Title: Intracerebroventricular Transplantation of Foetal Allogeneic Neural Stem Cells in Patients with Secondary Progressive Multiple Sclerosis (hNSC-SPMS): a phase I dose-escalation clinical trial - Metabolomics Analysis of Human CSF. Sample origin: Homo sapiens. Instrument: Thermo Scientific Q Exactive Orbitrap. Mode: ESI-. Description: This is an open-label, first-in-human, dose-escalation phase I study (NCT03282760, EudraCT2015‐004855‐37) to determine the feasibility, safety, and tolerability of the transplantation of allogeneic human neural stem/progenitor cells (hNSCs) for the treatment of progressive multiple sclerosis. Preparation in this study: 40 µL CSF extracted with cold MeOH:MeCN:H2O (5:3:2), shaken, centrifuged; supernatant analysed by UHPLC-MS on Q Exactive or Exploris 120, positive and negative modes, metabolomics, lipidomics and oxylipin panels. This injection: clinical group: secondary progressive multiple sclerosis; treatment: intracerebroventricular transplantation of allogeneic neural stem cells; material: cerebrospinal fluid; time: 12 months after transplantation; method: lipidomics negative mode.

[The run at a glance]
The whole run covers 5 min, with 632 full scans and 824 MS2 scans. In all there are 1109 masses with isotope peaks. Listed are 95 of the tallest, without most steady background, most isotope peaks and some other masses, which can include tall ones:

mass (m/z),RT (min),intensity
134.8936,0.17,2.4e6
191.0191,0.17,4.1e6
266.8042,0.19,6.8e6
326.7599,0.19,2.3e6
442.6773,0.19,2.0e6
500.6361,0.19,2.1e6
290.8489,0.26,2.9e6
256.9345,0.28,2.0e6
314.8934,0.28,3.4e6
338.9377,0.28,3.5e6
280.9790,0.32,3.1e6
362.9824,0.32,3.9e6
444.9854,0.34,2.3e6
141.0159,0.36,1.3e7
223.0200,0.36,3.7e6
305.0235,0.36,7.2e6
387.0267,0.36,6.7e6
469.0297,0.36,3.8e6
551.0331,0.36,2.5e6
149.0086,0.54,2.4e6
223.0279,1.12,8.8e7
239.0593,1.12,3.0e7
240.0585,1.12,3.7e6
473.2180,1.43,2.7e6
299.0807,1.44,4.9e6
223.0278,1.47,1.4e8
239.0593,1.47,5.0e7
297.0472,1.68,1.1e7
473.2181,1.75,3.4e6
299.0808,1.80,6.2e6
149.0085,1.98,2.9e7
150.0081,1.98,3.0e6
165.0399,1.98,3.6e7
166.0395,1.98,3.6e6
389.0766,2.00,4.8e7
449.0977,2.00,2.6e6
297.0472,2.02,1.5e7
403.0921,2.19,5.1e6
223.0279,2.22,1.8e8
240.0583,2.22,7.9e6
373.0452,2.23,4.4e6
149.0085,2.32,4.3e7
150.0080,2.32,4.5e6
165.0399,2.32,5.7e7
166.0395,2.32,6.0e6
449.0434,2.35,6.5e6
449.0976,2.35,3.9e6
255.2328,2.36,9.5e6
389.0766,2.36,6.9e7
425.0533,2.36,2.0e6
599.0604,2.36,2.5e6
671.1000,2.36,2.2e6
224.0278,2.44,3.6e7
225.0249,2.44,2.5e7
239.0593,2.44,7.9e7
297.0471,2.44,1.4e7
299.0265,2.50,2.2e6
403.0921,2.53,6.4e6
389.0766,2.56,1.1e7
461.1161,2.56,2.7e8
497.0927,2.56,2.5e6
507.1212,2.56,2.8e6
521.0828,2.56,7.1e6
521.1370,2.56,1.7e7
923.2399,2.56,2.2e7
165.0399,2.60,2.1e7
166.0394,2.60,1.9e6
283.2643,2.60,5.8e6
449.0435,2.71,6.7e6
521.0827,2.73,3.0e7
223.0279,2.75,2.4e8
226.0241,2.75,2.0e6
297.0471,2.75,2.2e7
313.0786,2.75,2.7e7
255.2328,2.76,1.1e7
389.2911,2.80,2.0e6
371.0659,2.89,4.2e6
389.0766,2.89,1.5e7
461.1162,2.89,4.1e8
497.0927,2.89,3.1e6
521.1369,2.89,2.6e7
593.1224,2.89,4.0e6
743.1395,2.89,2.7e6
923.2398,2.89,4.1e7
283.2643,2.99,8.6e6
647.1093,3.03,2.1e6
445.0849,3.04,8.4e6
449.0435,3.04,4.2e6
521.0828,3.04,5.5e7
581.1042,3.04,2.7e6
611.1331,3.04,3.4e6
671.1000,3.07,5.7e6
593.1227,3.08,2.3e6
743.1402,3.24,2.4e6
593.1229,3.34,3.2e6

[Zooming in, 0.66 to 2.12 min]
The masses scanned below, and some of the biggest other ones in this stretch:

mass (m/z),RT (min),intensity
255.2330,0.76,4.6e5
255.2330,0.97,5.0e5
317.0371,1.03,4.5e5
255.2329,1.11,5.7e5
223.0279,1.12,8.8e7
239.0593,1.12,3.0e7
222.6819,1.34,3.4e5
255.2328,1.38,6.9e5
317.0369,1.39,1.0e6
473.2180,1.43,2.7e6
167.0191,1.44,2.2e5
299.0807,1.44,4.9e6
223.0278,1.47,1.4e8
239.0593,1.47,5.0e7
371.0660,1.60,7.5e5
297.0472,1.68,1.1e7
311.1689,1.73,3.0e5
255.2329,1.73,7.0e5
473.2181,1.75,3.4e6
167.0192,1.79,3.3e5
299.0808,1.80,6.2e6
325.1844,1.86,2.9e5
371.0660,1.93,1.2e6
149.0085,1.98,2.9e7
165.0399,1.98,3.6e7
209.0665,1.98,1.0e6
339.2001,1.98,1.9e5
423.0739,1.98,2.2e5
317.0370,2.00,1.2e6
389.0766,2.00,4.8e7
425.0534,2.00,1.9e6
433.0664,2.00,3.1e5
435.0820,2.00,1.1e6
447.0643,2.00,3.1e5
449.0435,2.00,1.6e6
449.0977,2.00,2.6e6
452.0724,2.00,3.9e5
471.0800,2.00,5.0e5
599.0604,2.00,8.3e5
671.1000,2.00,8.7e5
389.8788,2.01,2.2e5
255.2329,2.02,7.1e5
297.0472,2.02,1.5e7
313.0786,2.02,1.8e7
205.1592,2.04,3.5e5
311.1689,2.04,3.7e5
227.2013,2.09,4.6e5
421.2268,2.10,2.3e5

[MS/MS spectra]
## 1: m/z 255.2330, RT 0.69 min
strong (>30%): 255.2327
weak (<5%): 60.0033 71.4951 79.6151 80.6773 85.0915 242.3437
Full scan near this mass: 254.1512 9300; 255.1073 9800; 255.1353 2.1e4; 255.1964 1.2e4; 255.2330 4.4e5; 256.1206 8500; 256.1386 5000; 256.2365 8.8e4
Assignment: Tentative composition C16H31O2-. This scan alone may not settle the call.

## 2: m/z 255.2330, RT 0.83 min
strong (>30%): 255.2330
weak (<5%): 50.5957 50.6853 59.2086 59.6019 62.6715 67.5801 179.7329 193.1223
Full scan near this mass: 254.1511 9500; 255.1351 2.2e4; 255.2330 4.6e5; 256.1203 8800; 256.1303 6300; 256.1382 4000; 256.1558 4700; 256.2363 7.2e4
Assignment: Ion formula C16H31O2-; adduct and structure open. This scan alone may not settle the call.

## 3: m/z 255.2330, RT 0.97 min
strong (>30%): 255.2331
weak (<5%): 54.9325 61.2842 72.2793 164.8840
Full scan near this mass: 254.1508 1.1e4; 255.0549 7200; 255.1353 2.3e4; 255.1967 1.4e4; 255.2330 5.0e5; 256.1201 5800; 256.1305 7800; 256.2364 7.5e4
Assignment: Tentative composition C16H31O2-. This scan alone may not settle the call.

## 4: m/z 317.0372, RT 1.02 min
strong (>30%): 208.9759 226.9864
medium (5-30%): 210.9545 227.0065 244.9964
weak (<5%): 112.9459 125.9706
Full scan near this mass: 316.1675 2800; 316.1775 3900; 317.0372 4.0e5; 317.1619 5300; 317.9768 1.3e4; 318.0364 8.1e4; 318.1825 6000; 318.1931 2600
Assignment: Reads as inorganic or metal-containing ion. Confidence 0.80.

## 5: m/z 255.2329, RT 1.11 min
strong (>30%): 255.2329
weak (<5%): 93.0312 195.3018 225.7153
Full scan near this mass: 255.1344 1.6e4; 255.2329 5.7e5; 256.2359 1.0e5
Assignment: Tentative composition C16H31O2-. This scan alone may not settle the call.

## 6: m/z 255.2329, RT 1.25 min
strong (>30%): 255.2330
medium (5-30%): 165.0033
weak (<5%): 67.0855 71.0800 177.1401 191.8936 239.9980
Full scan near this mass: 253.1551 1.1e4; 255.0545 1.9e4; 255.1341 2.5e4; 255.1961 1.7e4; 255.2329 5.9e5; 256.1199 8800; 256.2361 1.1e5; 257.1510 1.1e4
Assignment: Tentative composition C16H31O2-.

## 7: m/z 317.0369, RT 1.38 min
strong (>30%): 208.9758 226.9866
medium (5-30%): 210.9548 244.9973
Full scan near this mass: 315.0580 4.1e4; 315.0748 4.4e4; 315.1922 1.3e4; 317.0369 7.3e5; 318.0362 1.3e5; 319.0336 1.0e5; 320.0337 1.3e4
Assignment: Reads as inorganic or metal-containing ion. Confidence 0.80.

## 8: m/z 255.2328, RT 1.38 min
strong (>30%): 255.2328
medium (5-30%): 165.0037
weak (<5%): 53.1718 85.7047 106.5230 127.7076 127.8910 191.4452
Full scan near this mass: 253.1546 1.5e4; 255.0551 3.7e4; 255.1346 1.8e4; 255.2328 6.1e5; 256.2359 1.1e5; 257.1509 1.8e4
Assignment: Tentative composition C16H31O2-. This scan alone may not settle the call.

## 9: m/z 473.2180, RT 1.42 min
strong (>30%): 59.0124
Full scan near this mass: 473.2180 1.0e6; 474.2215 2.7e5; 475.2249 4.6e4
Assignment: Tentative composition C26H33O8-. This scan alone may not settle the call.

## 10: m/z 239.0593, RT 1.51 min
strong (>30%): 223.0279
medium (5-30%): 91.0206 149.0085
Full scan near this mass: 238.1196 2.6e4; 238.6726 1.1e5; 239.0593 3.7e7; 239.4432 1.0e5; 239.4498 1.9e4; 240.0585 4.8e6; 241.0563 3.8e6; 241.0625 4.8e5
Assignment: Ranked ion formulas (unconfirmed): C11H12ClN2O2-, score 0.66. The first would be C11H13ClN2O2 as [M-H]-. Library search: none.

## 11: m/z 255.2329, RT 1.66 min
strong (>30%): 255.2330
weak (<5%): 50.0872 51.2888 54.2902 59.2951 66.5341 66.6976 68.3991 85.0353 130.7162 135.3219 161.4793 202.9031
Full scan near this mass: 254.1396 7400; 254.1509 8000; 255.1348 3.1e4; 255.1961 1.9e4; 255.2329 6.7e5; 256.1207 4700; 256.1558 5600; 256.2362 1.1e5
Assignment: Tentative composition C16H31O2-. This scan alone may not settle the call.

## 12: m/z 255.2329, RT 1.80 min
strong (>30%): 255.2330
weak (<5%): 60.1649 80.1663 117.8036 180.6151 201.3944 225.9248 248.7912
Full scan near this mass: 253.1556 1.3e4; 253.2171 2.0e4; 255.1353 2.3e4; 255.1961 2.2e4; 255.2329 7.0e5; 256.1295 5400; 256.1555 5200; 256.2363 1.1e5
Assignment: Tentative composition C16H31O2-. This scan alone may not settle the call.

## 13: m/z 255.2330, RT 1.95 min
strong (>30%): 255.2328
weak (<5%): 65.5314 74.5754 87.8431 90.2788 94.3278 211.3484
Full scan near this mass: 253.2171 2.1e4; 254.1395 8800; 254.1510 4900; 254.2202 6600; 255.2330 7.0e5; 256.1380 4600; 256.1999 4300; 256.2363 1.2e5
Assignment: Ion formula C16H31O2-; adduct and structure open. This scan alone may not settle the call.

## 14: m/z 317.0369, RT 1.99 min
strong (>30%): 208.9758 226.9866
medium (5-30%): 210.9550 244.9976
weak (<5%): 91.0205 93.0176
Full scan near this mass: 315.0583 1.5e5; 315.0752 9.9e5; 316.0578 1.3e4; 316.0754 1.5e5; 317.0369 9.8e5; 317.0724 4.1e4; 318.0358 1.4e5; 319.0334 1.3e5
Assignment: Reads as inorganic or metal-containing ion. Confidence 0.80.

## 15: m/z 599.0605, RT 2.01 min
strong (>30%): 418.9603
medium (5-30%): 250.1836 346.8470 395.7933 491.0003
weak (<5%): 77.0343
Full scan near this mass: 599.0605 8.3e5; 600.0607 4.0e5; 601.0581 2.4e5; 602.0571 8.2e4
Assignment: Reads as inorganic or metal-containing ion. Confidence 0.65.

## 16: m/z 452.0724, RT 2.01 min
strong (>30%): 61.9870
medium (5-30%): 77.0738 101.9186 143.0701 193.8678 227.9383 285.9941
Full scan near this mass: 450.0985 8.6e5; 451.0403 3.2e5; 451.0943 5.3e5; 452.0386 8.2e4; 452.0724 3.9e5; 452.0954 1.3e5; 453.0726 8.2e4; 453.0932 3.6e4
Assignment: Reads as inorganic or metal-containing ion. Confidence 0.65.

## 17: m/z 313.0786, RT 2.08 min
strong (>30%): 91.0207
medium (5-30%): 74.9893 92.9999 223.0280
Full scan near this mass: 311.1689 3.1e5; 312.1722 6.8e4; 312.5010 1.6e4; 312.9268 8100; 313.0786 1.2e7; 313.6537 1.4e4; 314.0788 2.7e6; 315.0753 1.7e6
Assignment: Ranked ion formulas (unconfirmed): C14H18ClN2O2S-, score 0.31. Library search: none.

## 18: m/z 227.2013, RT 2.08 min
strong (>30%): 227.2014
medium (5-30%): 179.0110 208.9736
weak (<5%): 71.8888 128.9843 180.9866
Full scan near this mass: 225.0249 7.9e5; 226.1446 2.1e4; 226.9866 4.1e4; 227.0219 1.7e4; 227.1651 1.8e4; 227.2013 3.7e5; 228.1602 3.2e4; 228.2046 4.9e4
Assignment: Tentative composition C14H27O2-.

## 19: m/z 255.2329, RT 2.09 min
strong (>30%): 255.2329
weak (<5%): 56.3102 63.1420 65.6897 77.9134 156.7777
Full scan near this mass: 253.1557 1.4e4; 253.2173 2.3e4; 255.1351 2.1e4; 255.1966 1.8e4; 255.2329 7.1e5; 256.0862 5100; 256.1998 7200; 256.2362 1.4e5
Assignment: Tentative composition C16H31O2-. This scan alone may not settle the call.

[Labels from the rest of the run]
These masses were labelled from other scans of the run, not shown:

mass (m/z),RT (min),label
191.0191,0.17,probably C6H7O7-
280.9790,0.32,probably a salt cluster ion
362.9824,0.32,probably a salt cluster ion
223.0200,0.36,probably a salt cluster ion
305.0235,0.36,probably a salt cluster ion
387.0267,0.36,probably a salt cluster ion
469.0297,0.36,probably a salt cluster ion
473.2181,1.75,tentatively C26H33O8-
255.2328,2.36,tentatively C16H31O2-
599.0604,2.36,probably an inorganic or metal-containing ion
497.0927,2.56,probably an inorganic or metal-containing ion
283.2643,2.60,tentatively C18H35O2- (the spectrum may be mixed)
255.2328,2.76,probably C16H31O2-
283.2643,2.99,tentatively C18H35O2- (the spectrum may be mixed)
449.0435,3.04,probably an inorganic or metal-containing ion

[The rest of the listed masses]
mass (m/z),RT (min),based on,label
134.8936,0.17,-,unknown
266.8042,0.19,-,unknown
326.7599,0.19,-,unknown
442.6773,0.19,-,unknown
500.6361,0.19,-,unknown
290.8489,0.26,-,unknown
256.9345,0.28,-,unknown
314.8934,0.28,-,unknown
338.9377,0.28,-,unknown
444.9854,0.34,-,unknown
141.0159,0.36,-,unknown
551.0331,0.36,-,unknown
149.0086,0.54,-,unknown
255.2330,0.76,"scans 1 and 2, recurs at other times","tentatively C16H31O2- (perhaps background, or a peak's tail)"
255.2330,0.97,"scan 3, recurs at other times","tentatively C16H31O2- (perhaps background, or a peak's tail)"
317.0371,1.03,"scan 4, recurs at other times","probably an inorganic or metal-containing ion (perhaps background, or a peak's tail)"
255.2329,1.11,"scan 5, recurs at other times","tentatively C16H31O2- (perhaps background, or a peak's tail)"
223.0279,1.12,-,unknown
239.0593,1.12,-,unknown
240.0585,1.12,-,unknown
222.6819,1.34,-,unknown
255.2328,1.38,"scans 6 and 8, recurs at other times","tentatively C16H31O2- (perhaps background, or a peak's tail)"
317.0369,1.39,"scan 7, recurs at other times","probably an inorganic or metal-containing ion (perhaps background, or a peak's tail)"
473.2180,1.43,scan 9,tentatively C26H33O8-
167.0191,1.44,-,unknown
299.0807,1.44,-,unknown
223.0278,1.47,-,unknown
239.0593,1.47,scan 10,unknown
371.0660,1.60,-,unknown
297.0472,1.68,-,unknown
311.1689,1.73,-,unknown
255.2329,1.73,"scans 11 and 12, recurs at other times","tentatively C16H31O2- (perhaps background, or a peak's tail)"
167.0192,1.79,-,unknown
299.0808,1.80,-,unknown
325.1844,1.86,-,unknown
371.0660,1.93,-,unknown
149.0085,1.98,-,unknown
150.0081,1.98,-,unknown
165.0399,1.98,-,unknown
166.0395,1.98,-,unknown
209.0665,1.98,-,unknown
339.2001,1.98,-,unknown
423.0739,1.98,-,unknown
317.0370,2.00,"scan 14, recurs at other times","probably an inorganic or metal-containing ion (perhaps background, or a peak's tail)"
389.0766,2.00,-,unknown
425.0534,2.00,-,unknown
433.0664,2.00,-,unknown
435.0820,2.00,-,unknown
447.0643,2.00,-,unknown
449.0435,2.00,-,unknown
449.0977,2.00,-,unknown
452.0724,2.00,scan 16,probably an inorganic or metal-containing ion
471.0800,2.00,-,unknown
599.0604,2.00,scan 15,probably an inorganic or metal-containing ion
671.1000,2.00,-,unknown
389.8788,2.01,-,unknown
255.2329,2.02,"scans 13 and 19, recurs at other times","probably C16H31O2- (perhaps background, or a peak's tail)"
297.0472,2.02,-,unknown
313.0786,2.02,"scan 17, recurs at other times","unknown (perhaps background, or a peak's tail)"
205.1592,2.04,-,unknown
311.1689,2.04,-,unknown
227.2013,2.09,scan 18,tentatively C14H27O2-
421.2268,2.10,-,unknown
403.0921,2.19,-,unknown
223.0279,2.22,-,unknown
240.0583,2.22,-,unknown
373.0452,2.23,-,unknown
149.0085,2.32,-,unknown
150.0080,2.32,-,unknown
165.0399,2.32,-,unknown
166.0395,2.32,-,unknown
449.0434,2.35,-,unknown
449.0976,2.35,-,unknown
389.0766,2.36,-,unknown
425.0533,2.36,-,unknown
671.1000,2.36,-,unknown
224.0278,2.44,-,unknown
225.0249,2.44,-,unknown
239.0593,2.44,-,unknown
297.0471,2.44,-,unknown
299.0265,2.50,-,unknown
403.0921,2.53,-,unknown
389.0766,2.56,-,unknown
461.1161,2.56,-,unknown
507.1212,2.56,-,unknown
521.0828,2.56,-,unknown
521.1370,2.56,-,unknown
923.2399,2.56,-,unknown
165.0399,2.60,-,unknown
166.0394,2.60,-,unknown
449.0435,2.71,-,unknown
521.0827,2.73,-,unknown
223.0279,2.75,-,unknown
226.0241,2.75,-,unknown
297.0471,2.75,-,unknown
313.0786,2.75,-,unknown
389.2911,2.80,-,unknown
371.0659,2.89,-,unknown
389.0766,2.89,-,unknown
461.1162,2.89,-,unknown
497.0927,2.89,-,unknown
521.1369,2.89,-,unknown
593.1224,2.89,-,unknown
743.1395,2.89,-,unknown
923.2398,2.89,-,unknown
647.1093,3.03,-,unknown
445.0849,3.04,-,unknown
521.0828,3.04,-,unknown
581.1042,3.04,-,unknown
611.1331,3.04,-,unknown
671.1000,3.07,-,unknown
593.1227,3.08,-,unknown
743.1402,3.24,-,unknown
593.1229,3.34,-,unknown